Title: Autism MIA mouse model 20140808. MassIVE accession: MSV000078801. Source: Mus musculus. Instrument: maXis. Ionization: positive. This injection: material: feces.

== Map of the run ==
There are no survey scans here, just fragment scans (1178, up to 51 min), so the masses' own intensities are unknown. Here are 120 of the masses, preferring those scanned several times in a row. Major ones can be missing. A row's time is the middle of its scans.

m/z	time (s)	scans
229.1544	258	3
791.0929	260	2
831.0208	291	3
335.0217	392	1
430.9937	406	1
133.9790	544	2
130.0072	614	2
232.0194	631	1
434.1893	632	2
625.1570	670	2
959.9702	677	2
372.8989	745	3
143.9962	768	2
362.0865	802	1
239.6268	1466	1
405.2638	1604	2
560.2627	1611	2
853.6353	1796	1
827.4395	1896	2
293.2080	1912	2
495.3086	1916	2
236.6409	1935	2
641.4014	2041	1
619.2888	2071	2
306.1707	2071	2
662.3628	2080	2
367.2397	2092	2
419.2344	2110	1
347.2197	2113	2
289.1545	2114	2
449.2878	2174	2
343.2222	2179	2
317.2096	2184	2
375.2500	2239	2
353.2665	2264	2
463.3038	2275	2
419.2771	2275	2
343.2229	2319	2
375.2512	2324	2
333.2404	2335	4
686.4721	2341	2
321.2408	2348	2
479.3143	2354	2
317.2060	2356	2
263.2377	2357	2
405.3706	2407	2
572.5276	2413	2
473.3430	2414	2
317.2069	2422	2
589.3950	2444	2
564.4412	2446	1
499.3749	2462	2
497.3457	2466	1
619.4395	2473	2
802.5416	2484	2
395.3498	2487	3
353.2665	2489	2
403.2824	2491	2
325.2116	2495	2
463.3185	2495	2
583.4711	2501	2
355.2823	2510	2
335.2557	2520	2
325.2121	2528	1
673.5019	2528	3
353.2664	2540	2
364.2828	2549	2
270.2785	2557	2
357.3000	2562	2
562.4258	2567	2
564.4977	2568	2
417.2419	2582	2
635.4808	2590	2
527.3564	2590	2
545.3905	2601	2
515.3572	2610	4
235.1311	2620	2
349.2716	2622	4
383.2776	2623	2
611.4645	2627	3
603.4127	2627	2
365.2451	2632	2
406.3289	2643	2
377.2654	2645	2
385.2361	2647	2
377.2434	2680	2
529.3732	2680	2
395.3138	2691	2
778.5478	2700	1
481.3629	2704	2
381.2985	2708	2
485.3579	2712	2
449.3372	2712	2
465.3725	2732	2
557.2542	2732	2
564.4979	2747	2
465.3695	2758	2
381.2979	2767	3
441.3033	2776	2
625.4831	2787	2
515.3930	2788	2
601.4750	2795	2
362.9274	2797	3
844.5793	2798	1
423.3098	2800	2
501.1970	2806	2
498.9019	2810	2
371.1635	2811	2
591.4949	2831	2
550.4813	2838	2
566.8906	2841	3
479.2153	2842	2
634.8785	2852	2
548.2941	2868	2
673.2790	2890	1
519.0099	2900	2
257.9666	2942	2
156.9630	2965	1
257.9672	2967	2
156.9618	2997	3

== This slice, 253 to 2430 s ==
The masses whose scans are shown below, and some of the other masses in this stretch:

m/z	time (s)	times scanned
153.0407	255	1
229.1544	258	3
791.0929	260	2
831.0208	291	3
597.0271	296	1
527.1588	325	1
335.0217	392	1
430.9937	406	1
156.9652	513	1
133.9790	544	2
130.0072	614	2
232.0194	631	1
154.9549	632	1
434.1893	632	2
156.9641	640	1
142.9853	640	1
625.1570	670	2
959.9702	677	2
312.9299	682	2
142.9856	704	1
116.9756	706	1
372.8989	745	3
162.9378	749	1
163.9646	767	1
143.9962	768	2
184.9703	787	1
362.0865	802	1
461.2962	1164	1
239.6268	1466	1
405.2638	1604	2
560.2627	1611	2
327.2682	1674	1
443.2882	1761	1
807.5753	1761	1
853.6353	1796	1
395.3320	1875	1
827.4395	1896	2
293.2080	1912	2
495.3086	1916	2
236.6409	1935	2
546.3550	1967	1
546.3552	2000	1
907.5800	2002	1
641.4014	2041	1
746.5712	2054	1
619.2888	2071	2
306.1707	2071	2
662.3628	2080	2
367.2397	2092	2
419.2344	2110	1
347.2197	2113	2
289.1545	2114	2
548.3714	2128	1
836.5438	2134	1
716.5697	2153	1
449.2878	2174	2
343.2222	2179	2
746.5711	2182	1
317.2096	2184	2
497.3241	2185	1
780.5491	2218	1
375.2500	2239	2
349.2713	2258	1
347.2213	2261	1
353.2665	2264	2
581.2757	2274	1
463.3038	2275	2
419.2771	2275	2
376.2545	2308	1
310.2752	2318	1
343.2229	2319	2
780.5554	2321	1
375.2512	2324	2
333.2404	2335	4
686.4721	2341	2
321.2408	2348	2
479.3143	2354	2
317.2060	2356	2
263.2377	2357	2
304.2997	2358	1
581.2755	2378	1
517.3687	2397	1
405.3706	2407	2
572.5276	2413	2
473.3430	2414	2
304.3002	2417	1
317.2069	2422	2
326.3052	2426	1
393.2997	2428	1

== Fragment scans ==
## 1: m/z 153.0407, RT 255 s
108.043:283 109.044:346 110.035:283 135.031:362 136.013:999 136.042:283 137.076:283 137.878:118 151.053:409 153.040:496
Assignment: Mass differences fit H2O to 135.031, HNCO to 110.035. [M+H]+ of C5H4N4O2; best candidate, uncertain: Oxypurinol, O=c1nc2[nH][nH]cc-2c(=O)[nH]1.
Possible structures for C5H4N4O2 [M+H]+ (probability):
  Oxypurinol, O=c1nc2[nH][nH]cc-2c(=O)[nH]1 0.56
  other 0.44

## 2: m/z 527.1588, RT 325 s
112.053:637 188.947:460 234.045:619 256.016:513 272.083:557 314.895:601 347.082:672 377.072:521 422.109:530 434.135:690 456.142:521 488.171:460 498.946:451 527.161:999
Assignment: Ion formula probably C18H32NaO16+. A better scan would help confirm this.

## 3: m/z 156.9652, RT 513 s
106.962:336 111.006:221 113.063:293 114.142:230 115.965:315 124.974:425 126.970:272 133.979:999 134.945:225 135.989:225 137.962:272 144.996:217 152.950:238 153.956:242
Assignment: Likely inorganic or metal-containing ion.

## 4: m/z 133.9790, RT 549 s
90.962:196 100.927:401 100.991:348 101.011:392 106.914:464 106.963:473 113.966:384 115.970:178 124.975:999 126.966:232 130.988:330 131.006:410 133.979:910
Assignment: Likely inorganic or metal-containing ion.

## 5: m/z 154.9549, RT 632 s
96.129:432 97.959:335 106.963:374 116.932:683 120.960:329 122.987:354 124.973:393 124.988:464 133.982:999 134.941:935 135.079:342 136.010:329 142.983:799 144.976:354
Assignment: Likely inorganic or metal-containing ion.

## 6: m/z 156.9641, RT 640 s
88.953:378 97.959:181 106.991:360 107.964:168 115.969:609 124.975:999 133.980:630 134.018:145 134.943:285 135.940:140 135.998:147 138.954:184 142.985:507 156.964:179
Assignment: Likely inorganic or metal-containing ion.

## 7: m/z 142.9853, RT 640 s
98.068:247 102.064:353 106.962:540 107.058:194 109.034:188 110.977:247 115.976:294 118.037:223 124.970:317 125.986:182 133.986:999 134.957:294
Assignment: Likely inorganic or metal-containing ion.

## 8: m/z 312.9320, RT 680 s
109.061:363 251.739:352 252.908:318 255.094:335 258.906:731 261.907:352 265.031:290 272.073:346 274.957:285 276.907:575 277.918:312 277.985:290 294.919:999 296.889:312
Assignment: Likely inorganic or metal-containing ion.

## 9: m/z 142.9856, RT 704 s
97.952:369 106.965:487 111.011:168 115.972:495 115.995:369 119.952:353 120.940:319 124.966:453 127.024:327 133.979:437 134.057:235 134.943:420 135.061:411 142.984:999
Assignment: Likely inorganic or metal-containing ion.

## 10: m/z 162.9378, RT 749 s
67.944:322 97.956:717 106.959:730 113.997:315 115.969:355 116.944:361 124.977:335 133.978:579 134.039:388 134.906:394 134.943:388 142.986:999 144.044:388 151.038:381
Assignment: Likely inorganic or metal-containing ion.

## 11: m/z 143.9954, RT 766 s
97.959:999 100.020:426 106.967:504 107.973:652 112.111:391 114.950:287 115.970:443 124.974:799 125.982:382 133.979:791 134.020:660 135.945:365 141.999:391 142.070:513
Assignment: Likely inorganic or metal-containing ion.

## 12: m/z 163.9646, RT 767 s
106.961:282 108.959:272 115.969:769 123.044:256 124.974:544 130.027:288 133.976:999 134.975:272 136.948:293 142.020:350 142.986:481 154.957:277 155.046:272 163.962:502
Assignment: Likely inorganic or metal-containing ion.

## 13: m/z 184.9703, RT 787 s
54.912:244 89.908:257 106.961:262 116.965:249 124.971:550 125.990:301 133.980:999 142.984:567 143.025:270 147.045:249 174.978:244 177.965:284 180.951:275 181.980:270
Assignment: Likely inorganic or metal-containing ion.

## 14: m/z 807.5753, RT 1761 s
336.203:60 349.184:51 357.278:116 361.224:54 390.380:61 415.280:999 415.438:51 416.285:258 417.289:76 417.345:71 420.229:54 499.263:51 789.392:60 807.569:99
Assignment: The ion is C48H80NaO8+.

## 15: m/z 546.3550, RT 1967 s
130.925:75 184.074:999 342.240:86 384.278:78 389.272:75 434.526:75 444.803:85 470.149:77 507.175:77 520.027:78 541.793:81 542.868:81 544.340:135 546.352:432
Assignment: Ion formula probably C28H53NO7P+. Likely class: Glycerophospholipids.

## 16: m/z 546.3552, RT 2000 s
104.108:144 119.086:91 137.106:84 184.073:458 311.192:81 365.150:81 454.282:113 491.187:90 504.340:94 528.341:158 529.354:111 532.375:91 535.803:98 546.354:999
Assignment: Mass differences fit H2O to 528.341. Tentatively the lipid LPC 20:3 (C28H52NO7P, [M+H]+).

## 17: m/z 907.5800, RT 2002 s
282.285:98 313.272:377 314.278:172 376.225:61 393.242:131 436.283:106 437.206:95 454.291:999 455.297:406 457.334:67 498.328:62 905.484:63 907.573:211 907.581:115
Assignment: Ion formula probably C42H89N2O14P2+.

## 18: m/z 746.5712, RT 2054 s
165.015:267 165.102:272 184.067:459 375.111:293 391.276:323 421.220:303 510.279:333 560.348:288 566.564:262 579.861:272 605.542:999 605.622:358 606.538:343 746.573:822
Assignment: Likely the lipid PE 36:1 (C41H80NO8P, [M+H]+).

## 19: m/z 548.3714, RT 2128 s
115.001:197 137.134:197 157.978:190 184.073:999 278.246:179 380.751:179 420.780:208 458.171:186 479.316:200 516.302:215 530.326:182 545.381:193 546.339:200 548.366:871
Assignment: Ion formula probably C28H55NO7P+.

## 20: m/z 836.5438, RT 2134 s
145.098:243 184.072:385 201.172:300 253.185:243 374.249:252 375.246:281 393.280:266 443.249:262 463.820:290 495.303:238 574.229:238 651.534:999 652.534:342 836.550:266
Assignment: Likely the lipid PS 40:6 (C46H78NO10P, [M+H]+).

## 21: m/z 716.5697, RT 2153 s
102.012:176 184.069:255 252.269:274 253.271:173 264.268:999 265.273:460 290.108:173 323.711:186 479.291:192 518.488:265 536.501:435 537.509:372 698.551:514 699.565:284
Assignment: Mass differences fit C6H12O6 to 536.501. Fragments: 698.551 C40H76NO8+, 264.268 C18H34N+. Tentatively the lipid HexCer 34:1;O3 (C40H77NO9, [M+H]+).

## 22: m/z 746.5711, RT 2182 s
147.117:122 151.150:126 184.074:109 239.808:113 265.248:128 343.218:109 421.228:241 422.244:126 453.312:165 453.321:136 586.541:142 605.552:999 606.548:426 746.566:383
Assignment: Peaks explained: 606.548 C38H72NO4+, 605.552 C39H73O4+, 586.541 C35H72NO5+. The ion is C41H81NO8P+. Likely class: Glycerophospholipids.

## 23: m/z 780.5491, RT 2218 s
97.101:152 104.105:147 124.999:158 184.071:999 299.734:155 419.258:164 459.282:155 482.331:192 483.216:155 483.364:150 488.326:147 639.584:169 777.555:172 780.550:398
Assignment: Ion formula probably C44H79NO8P+.

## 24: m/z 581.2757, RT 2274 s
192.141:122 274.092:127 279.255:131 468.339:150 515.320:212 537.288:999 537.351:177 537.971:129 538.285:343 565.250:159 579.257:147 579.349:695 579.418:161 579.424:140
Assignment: Mass differences fit CO2 to 537.288. Fragments: 565.250 C33H33N4O5+, 537.288 C33H37N4O3+. [M+H]+ of C34H36N4O5; best candidate, uncertain: C=Cc1c2[nH]c(c1C)C=C1NC(=C3c4[nH]c(c(C)c4C(=O)C3C(=O)O)C=c3[nH]c(c(C)c3CC)=C2)C(CCC(=O)O)C1C. Some main peaks are unassigned, so the spectrum may be mixed.

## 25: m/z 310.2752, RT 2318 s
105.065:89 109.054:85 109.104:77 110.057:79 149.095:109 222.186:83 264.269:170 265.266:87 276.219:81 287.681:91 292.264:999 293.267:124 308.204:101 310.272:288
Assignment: The ion is C19H36NO2+.

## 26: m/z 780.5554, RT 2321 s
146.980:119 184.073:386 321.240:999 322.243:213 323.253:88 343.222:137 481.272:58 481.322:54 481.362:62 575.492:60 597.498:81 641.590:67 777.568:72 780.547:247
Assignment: Tentatively the lipid PC 36:4;O (C44H80NO9P, [M+H-H2O]+).

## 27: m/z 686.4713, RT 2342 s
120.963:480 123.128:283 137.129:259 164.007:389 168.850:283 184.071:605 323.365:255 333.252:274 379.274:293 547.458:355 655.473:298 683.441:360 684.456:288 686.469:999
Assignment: Ion formula probably C35H70NNaO8P+.

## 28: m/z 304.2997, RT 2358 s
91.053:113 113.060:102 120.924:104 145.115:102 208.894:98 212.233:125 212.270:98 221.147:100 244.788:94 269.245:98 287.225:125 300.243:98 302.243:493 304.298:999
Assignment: Ion formula probably C21H38N+. A better scan would help confirm this.

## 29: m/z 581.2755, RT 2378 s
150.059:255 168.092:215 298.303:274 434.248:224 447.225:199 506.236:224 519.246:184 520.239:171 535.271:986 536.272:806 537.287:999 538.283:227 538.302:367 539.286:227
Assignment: Mass differences fit CO2 to 537.287, CH2O2 to 535.271. Ion formula probably C34H37N4O5+.

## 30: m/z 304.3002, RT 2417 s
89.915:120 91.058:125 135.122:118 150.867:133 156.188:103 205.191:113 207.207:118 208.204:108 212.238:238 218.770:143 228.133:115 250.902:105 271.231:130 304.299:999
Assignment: Assigned ions: 212.238 C14H30N+, 208.204 C14H26N+. [M]+ of C21H38N; a weak lead is Benzododecinium, CCCCCCCCCCCC[N+](C)(C)Cc1ccccc1 or something close to it.

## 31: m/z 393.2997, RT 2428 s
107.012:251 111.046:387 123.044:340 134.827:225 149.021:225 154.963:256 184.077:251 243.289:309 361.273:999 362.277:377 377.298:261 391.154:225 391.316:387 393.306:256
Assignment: Mass differences fit CH4O to 361.273. Ion formula probably C24H41O4+. Some main peaks are unassigned, so the spectrum may be mixed.

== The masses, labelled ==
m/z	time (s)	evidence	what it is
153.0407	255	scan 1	tentatively Oxypurinol, C5H4N4O2 [M+H]+
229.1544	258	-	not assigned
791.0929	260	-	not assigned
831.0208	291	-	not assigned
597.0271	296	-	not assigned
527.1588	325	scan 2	tentatively C18H32NaO16+
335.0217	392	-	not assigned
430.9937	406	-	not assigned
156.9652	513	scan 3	probably an inorganic or metal-containing ion
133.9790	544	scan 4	probably an inorganic or metal-containing ion
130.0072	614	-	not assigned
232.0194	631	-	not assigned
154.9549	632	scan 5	probably an inorganic or metal-containing ion
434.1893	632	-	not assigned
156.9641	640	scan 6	probably an inorganic or metal-containing ion
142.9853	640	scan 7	probably an inorganic or metal-containing ion
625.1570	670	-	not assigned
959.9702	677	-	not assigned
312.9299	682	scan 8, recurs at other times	probably an inorganic or metal-containing ion (perhaps background, or a peak's tail)
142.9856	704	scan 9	probably an inorganic or metal-containing ion
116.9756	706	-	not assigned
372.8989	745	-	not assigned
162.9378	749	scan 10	probably an inorganic or metal-containing ion
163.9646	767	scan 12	probably an inorganic or metal-containing ion
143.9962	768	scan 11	probably an inorganic or metal-containing ion
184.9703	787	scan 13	probably an inorganic or metal-containing ion
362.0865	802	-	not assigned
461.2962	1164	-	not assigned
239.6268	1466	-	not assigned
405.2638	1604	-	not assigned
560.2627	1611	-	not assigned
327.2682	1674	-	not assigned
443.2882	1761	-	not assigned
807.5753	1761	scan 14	C48H80NaO8+
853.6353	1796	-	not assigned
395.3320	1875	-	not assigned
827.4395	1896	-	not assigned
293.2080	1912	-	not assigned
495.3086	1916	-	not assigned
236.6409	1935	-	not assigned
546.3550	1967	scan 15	tentatively C28H53NO7P+
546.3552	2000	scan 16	tentatively LPC 20:3, C28H52NO7P [M+H]+
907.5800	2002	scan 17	tentatively C42H89N2O14P2+
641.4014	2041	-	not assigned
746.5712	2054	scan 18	likely PE 36:1, C41H80NO8P [M+H]+
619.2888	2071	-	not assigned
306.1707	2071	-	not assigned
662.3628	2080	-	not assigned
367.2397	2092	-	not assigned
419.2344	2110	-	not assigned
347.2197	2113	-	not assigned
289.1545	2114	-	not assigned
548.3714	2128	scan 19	tentatively C28H55NO7P+
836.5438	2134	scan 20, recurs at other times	likely PS 40:6, C46H78NO10P [M+H]+ (perhaps background, or a peak's tail)
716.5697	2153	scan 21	tentatively HexCer 34:1;O3, C40H77NO9 [M+H]+
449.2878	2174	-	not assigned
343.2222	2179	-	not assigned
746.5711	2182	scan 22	C41H81NO8P+
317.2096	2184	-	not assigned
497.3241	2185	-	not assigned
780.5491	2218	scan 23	tentatively C44H79NO8P+
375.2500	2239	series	likely a PEG-type polymer or detergent, one of a series 44.026 Da apart in neutral mass
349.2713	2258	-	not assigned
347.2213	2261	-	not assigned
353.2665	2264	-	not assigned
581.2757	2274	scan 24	tentatively C=Cc1c2[nH]c(c1C)C=C1NC(=C3c4[nH]c(c(C)c4C(=O)C3C(=O)O)C=c3[nH]c(c(C)c3CC)=C2)C(CCC(=O)O)C1C, C34H36N4O5 [M+H]+ (the spectrum may be mixed)
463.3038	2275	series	likely a PEG-type polymer or detergent, one of a series 44.026 Da apart in neutral mass
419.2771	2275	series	likely a PEG-type polymer or detergent, one of a series 44.026 Da apart in neutral mass
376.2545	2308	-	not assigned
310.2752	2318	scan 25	C19H36NO2+
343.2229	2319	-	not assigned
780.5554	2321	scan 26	tentatively PC 36:4;O, C44H80NO9P [M+H-H2O]+
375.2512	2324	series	likely a PEG-type polymer or detergent, one of a series 44.026 Da apart in neutral mass
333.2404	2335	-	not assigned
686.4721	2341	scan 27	tentatively C35H70NNaO8P+
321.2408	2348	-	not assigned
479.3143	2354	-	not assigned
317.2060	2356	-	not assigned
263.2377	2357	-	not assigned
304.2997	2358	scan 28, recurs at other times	tentatively C21H38N+ (perhaps background, or a peak's tail)
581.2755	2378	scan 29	tentatively C34H37N4O5+
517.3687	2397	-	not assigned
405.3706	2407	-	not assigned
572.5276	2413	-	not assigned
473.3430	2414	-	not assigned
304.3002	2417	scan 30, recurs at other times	tentatively Benzododecinium or an isomer, C21H38N [M]+, usually a lab contaminant (perhaps background, or a peak's tail)
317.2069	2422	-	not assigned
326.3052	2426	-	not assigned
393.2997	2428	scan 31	tentatively C24H41O4+ (the spectrum may be mixed)